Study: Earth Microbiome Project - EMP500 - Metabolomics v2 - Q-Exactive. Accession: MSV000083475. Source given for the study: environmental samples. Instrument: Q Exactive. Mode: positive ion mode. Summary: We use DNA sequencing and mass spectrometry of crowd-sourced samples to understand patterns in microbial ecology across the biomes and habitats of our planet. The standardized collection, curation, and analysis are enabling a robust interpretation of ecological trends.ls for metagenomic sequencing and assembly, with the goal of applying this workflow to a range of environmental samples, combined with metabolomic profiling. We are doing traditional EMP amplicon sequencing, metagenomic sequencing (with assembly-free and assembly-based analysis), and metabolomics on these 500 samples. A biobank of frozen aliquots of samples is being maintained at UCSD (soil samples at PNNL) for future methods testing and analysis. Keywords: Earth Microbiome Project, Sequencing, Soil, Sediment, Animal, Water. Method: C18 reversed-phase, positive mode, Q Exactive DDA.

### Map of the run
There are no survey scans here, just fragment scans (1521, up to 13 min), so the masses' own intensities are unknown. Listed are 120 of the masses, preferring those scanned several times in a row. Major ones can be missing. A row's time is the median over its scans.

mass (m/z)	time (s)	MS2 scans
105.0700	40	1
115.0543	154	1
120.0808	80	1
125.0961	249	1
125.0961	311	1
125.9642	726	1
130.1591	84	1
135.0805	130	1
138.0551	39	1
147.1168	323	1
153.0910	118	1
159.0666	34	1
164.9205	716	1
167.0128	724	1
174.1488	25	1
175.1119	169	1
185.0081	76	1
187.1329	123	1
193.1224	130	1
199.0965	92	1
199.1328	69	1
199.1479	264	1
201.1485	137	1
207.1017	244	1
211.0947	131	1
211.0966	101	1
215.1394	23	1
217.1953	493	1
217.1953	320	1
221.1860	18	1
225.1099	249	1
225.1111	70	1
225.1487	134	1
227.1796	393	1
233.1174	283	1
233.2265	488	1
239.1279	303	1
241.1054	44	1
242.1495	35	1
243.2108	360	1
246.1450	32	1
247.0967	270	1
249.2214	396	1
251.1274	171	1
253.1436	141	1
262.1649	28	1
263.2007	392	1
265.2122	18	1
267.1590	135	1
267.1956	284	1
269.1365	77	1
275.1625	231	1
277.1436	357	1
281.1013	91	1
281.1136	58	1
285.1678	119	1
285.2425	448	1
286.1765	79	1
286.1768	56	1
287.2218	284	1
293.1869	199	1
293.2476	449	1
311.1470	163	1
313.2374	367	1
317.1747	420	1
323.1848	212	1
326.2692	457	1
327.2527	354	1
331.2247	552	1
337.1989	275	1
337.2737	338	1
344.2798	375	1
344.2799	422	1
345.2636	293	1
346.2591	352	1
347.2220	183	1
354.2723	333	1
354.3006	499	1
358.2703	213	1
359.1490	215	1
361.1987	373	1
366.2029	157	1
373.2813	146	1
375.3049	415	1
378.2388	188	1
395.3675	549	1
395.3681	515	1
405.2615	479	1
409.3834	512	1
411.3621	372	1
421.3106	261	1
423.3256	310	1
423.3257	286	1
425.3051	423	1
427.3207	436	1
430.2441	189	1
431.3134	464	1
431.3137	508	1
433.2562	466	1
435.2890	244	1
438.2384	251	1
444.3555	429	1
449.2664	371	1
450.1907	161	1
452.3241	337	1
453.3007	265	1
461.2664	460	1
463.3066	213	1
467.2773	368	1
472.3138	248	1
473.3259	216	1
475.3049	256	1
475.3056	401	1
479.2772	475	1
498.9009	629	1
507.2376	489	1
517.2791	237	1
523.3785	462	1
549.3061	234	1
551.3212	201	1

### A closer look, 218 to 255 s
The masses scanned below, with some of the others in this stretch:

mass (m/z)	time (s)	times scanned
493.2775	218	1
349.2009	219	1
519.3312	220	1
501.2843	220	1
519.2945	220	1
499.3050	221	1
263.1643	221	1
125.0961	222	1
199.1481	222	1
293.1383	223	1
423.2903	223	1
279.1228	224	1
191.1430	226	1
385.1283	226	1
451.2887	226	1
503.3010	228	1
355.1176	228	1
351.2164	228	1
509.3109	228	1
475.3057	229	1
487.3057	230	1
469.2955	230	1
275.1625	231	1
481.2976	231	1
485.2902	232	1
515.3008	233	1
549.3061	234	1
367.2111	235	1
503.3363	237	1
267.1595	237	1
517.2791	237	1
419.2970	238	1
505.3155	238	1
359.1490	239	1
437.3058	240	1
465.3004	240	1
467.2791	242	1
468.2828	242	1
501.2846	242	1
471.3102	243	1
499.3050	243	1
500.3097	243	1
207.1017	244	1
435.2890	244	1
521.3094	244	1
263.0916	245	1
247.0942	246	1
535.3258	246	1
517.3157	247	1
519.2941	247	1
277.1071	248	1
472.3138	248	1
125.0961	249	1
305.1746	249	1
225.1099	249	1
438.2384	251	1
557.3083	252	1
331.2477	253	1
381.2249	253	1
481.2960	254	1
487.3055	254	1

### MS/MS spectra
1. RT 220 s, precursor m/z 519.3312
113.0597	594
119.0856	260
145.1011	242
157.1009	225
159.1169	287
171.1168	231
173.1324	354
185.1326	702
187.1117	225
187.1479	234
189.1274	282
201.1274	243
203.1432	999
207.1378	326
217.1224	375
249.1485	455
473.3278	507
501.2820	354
C30H47O7+; most likely C30H46O7 as [M+H]+. No structure assigned. (p = 0.87).
Peak assignments: 249.1485 C15H21O3+; 217.1224 C14H17O2+; 207.1378 C13H19O2+; 203.1432 C14H19O+; 201.1274 C14H17O+; 189.1274 C13H17O+; 187.1479 C14H19+; 187.1117 C13H15O+; 185.1326 C14H17+; 171.1168 C13H15+; 157.1009 C12H13+; 119.0856 C9H11+; 113.0597 C6H9O2+

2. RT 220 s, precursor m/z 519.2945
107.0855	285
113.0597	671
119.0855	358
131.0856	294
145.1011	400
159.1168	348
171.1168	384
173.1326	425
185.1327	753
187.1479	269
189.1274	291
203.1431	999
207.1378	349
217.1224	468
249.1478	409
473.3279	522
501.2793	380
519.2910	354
Small ions: 171.1168 C13H15+, 119.0855 C9H11+, 113.0597 C6H9O2+, 107.0855 C8H11+. Formula candidates: C29H43O8+, score 0.32. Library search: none.

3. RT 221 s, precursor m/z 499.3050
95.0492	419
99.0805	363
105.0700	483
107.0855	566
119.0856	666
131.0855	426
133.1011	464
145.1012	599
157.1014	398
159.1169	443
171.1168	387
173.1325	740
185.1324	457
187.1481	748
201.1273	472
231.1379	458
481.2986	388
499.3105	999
Formula candidates: C30H43O6+, score 0.86. If C30H43O6+: peaks explained: 231.1379 C15H19O2+, 201.1273 C14H17O+, 187.1481 C14H19+, 185.1324 C14H17+, 171.1168 C13H15+, 157.1014 C12H13+, 119.0856 C9H11+, 107.0855 C8H11+, 105.0700 C8H9+, 99.0805 C6H11O+, 95.0492 C6H7O+. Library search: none.

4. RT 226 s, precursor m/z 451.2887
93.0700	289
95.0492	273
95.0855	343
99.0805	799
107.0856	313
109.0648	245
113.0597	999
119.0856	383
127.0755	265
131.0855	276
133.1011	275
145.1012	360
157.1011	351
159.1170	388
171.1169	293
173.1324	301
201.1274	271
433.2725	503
Small ions: 171.1169 C13H15+, 157.1011 C12H13+, 127.0755 C7H11O2+, 119.0856 C9H11+, 113.0597 C6H9O2+, 109.0648 C7H9O+, 107.0856 C8H11+, 99.0805 C6H11O+, 95.0855 C7H11+, 95.0492 C6H7O+, 93.0700 C7H9+. No confident formula. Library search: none.

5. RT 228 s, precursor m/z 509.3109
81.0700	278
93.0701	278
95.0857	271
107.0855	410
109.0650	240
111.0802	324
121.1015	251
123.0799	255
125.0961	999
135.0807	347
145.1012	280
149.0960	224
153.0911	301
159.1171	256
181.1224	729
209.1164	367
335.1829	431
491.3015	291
Ion formula probably C28H45O8+. (p = 0.80).
Peak assignments: 491.3015 C28H43O7+ (loss of H2O); 209.1164 C12H17O3+; 181.1224 C11H17O2+; 153.0911 C9H13O2+; 149.0960 C10H13O+; 135.0807 C9H11O+; 125.0961 C8H13O+; 123.0799 C8H11O+; 111.0802 C7H11O+; 109.0650 C7H9O+; 107.0855 C8H11+; 95.0857 C7H11+; 93.0701 C7H9+; 81.0700 C6H9+

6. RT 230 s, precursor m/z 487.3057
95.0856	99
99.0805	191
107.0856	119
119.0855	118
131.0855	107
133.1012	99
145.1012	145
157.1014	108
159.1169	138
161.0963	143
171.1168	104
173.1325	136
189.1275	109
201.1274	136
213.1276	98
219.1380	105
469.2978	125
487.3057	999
Composition C29H43O6+; not identified further. (p = 1.00).
Peak assignments: 487.3057 C29H43O6+ precursor; 219.1380 C14H19O2+; 213.1276 C15H17O+; 201.1274 C14H17O+; 189.1275 C13H17O+; 171.1168 C13H15+; 161.0963 C11H13O+; 157.1014 C12H13+; 119.0855 C9H11+; 107.0856 C8H11+; 99.0805 C6H11O+; 95.0856 C7H11+

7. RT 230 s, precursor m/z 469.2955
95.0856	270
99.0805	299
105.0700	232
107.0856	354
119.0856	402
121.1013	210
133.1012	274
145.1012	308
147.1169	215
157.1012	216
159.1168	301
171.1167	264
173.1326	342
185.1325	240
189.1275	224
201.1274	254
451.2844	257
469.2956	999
Ion formula probably C29H41O5+. (p = 0.70).
Peak assignments: 469.2956 C29H41O5+ precursor; 451.2844 C29H39O4+ (loss of H2O); 201.1274 C14H17O+; 189.1275 C13H17O+; 185.1325 C14H17+; 171.1167 C13H15+; 157.1012 C12H13+; 119.0856 C9H11+; 107.0856 C8H11+; 105.0700 C8H9+; 99.0805 C6H11O+; 95.0856 C7H11+

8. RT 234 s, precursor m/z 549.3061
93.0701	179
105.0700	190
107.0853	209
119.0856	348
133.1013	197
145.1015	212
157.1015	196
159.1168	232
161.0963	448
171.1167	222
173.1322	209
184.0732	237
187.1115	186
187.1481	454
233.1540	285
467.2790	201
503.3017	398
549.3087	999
Formula only (level 4): C30H44O9, [M+H]+.
Peak assignments: 549.3087 C30H45O9+ precursor; 503.3017 C29H43O7+ (loss of CH2O2); 467.2790 C29H39O5+; 233.1540 C15H21O2+; 187.1481 C14H19+; 187.1115 C13H15O+; 171.1167 C13H15+; 161.0963 C11H13O+; 157.1015 C12H13+; 119.0856 C9H11+; 107.0853 C8H11+; 105.0700 C8H9+; 93.0701 C7H9+

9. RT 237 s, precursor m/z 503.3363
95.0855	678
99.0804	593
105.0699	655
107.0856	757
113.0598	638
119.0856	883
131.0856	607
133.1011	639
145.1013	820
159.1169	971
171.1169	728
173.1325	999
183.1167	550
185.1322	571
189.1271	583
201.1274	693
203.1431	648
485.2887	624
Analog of 11-Anhydro-16-oxoalisol A (CC(CC(O)C(O)C(C)(C)O)C1=C2C=CC3C4(C)CCC(=O)C(C)(C)C4CCC3(C)C2(C)CC1=O); mass difference +15.9949, +O. That gives C30H46O6 ([M+H]+). The scaffold is a hypothesis.
Peak assignments: 203.1431 C14H19O+; 201.1274 C14H17O+; 189.1271 C13H17O+; 185.1322 C14H17+; 183.1167 C14H15+; 171.1169 C13H15+; 119.0856 C9H11+; 107.0856 C8H11+; 105.0699 C8H9+; 95.0855 C7H11+

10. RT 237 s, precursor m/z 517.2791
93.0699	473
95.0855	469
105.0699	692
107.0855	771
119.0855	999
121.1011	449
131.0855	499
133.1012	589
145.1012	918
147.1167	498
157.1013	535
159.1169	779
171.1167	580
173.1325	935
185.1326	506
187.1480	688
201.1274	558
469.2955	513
Composition C29H41O8+; not identified further. Another ion of the same compound would help confirm this. (p = 0.92).
Peak assignments: 201.1274 C14H17O+; 187.1480 C14H19+; 185.1326 C14H17+; 171.1167 C13H15+; 157.1013 C12H13+; 119.0855 C9H11+; 107.0855 C8H11+; 105.0699 C8H9+; 95.0855 C7H11+; 93.0699 C7H9+

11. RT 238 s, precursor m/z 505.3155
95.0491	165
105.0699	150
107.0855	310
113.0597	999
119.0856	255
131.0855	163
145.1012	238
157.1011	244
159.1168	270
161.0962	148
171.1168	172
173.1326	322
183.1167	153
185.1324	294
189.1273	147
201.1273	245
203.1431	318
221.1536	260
Ion formula probably C29H45O7+. (p = 0.57).
Peak assignments: 221.1536 C14H21O2+; 203.1431 C14H19O+; 201.1273 C14H17O+; 189.1273 C13H17O+; 185.1324 C14H17+; 183.1167 C14H15+; 171.1168 C13H15+; 161.0962 C11H13O+; 157.1011 C12H13+; 119.0856 C9H11+; 113.0597 C6H9O2+; 107.0855 C8H11+; 105.0699 C8H9+; 95.0491 C6H7O+

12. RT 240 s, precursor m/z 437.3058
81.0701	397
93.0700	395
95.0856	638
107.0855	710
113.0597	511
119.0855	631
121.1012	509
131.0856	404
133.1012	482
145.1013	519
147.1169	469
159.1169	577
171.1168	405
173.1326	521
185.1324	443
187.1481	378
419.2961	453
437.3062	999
Composition C29H41O3+; not identified further. (p = 1.00).
Peak assignments: 437.3062 C29H41O3+ precursor; 187.1481 C14H19+; 185.1324 C14H17+; 171.1168 C13H15+; 119.0855 C9H11+; 113.0597 C6H9O2+; 107.0855 C8H11+; 95.0856 C7H11+; 93.0700 C7H9+; 81.0701 C6H9+

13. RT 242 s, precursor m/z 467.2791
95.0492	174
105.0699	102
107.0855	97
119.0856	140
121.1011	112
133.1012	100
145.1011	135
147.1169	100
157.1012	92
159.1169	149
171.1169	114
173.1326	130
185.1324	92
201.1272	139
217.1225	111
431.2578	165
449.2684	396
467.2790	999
Composition C29H39O5+; not identified further. (p = 0.96).
Peak assignments: 467.2790 C29H39O5+ precursor; 449.2684 C29H37O4+ (loss of H2O); 431.2578 C29H35O3+ (loss of 2 H2O); 217.1225 C14H17O2+; 201.1272 C14H17O+; 185.1324 C14H17+; 171.1169 C13H15+; 157.1012 C12H13+; 119.0856 C9H11+; 107.0855 C8H11+; 105.0699 C8H9+; 95.0492 C6H7O+

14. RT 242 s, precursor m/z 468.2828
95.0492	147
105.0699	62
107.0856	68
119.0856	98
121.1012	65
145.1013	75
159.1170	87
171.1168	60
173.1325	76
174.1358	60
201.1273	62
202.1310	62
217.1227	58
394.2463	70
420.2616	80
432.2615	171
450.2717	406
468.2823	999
Composition C29H39O5+; not identified further. The selected precursor is its M+1 isotope peak. (p = 0.92)

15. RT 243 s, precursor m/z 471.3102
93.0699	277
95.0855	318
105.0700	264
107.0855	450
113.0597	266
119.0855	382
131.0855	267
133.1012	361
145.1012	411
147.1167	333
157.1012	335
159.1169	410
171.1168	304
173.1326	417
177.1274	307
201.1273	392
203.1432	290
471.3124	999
Composition C29H43O5+; not identified further. (p = 0.98).
Peak assignments: 471.3124 C29H43O5+ precursor; 203.1432 C14H19O+; 201.1273 C14H17O+; 177.1274 C12H17O+; 171.1168 C13H15+; 157.1012 C12H13+; 119.0855 C9H11+; 113.0597 C6H9O2+; 107.0855 C8H11+; 105.0700 C8H9+; 95.0855 C7H11+; 93.0699 C7H9+

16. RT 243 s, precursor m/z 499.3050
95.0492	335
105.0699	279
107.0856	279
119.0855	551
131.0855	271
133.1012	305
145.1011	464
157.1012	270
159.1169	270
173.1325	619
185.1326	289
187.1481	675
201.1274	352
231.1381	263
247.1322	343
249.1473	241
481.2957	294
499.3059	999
Composition C30H43O6+; not identified further. (p = 1.00).
Peak assignments: 499.3059 C30H43O6+ precursor; 481.2957 C30H41O5+ (loss of H2O); 247.1322 C15H19O3+; 231.1381 C15H19O2+; 201.1274 C14H17O+; 187.1481 C14H19+; 185.1326 C14H17+; 157.1012 C12H13+; 119.0855 C9H11+; 107.0856 C8H11+; 105.0699 C8H9+; 95.0492 C6H7O+

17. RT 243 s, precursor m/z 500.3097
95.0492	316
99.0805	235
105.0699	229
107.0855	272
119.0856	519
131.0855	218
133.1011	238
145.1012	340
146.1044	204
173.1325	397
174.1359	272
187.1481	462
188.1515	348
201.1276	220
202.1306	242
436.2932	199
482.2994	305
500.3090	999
Ion formula probably C30H43O6+. The selected precursor is its M+1 isotope peak. (p = 0.87)

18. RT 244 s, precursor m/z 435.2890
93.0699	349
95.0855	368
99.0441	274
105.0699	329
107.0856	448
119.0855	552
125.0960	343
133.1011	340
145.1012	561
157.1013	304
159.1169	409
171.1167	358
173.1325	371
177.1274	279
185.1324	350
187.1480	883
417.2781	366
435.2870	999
Ion formula probably C29H39O3+. (p = 0.89).
Peak assignments: 435.2870 C29H39O3+ precursor; 417.2781 C29H37O2+ (loss of H2O); 187.1480 C14H19+; 185.1324 C14H17+; 177.1274 C12H17O+; 171.1167 C13H15+; 157.1013 C12H13+; 125.0960 C8H13O+; 119.0855 C9H11+; 107.0856 C8H11+; 105.0699 C8H9+; 99.0441 C5H7O2+; 95.0855 C7H11+; 93.0699 C7H9+

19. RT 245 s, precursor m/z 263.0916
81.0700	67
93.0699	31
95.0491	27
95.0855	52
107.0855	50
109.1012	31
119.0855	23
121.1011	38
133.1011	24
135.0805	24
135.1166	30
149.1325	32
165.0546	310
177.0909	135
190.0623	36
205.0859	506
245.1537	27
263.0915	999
Composition C14H15O5+; not identified further. (p = 0.99).
Peak assignments: 263.0915 C14H15O5+ precursor; 205.0859 C12H13O3+ (loss of C2H2O2); 177.0909 C11H13O2+ (loss of C3H2O3); 165.0546 C9H9O3+ (loss of C5H6O2); 135.0805 C9H11O+; 119.0855 C9H11+; 107.0855 C8H11+; 95.0855 C7H11+; 95.0491 C6H7O+; 93.0699 C7H9+; 81.0700 C6H9+

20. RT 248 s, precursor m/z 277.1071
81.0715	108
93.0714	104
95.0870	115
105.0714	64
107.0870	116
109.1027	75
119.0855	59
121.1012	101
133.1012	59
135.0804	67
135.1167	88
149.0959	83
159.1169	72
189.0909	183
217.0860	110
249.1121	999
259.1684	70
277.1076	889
Composition C15H17O5+; not identified further. (p = 0.99).
Peak assignments: 277.1076 C15H17O5+ precursor; 249.1121 C14H17O4+ (loss of CO); 217.0860 C13H13O3+ (loss of C2H4O2); 189.0909 C12H13O2+ (loss of C3H4O3); 149.0959 C10H13O+; 135.0804 C9H11O+; 119.0855 C9H11+

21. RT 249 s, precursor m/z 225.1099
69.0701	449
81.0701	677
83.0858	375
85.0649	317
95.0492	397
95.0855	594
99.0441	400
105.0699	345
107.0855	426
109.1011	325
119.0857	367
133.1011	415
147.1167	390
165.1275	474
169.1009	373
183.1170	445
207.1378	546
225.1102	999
C10H18NaO4+; most likely C10H18O4 as [M+Na]+. No structure assigned. (p = 0.94).
Peak assignments: 225.1102 C10H18NaO4+ precursor; 119.0857 C9H11+; 109.1011 C8H13+; 107.0855 C8H11+; 105.0699 C8H9+; 99.0441 C5H7O2+; 95.0855 C7H11+; 95.0492 C6H7O+; 85.0649 C5H9O+; 83.0858 C6H11+; 81.0701 C6H9+; 69.0701 C5H9+

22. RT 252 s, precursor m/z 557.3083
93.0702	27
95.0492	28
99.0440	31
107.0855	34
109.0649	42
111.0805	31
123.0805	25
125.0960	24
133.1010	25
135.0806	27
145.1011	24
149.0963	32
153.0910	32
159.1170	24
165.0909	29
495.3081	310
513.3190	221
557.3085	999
Ion formula probably C30H46NaO8+. (p = 0.88).
Peak assignments: 557.3085 C30H46NaO8+ precursor; 513.3190 C29H46NaO6+ (loss of CO2); 495.3081 C29H44NaO5+ (loss of CH2O3); 165.0909 C10H13O2+; 153.0910 C9H13O2+; 149.0963 C10H13O+; 135.0806 C9H11O+; 125.0960 C8H13O+; 123.0805 C8H11O+; 111.0805 C7H11O+; 109.0649 C7H9O+; 107.0855 C8H11+; 99.0440 C5H7O2+; 95.0492 C6H7O+; 93.0702 C7H9+

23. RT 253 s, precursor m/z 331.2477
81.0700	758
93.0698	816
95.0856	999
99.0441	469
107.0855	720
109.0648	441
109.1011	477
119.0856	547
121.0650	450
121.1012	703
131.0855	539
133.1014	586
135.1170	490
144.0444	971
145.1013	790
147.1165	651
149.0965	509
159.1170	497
Ion formula probably C18H35O5+. A better scan would help confirm this. (p = 0.71).
Peak assignments: 149.0965 C10H13O+; 121.0650 C8H9O+; 119.0856 C9H11+; 109.1011 C8H13+; 109.0648 C7H9O+; 107.0855 C8H11+; 99.0441 C5H7O2+; 95.0856 C7H11+; 93.0698 C7H9+; 81.0700 C6H9+

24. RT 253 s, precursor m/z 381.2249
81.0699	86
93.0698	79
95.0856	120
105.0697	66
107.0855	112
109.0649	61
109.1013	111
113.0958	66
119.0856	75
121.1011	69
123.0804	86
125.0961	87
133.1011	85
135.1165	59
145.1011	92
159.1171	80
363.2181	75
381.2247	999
Ion formula probably C19H34NaO6+. Another ion of the same compound would help confirm this. (p = 0.74).
Peak assignments: 381.2247 C19H34NaO6+ precursor; 125.0961 C8H13O+; 123.0804 C8H11O+; 119.0856 C9H11+; 113.0958 C7H13O+; 109.1013 C8H13+; 109.0649 C7H9O+; 107.0855 C8H11+; 105.0697 C8H9+; 95.0856 C7H11+; 93.0698 C7H9+; 81.0699 C6H9+

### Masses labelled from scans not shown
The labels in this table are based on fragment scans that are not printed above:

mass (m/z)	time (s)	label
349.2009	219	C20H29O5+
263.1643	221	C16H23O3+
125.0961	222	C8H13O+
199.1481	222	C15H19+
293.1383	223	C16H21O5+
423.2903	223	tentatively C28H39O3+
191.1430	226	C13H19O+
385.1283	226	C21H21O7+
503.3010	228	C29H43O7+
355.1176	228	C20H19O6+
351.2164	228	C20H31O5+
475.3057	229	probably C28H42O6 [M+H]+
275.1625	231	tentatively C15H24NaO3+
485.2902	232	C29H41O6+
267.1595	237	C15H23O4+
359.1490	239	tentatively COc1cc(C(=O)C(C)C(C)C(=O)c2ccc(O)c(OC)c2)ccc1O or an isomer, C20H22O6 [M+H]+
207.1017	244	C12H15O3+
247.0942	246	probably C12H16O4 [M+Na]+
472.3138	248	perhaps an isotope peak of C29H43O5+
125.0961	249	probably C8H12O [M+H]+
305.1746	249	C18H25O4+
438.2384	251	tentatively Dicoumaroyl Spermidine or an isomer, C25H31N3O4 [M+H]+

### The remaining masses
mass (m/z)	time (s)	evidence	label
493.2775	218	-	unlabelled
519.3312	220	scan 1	probably C30H46O7 [M+H]+
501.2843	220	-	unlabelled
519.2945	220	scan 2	unlabelled
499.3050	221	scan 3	unlabelled
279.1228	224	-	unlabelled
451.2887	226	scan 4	unlabelled
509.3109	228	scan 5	tentatively C28H45O8+
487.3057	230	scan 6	C29H43O6+
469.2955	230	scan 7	tentatively C29H41O5+
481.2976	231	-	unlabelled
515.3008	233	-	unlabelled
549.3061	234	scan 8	probably C30H44O9 [M+H]+
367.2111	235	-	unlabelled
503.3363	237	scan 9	probably C30H46O6 [M+H]+
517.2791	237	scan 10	probably C29H41O8+
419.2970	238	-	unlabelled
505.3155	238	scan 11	tentatively C29H45O7+
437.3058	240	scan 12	C29H41O3+
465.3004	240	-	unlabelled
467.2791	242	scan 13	C29H39O5+
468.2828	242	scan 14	perhaps an isotope peak of C29H39O5+
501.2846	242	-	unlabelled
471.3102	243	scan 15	C29H43O5+
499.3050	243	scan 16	C30H43O6+
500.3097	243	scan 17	perhaps an isotope peak of C30H43O6+
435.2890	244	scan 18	tentatively C29H39O3+
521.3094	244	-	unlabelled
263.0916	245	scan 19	C14H15O5+
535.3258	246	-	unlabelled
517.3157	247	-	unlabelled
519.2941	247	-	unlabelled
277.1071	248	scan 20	C15H17O5+
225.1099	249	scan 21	probably C10H18O4 [M+Na]+
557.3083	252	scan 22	tentatively C30H46NaO8+
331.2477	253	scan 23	tentatively C18H35O5+
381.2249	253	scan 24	tentatively C19H34NaO6+
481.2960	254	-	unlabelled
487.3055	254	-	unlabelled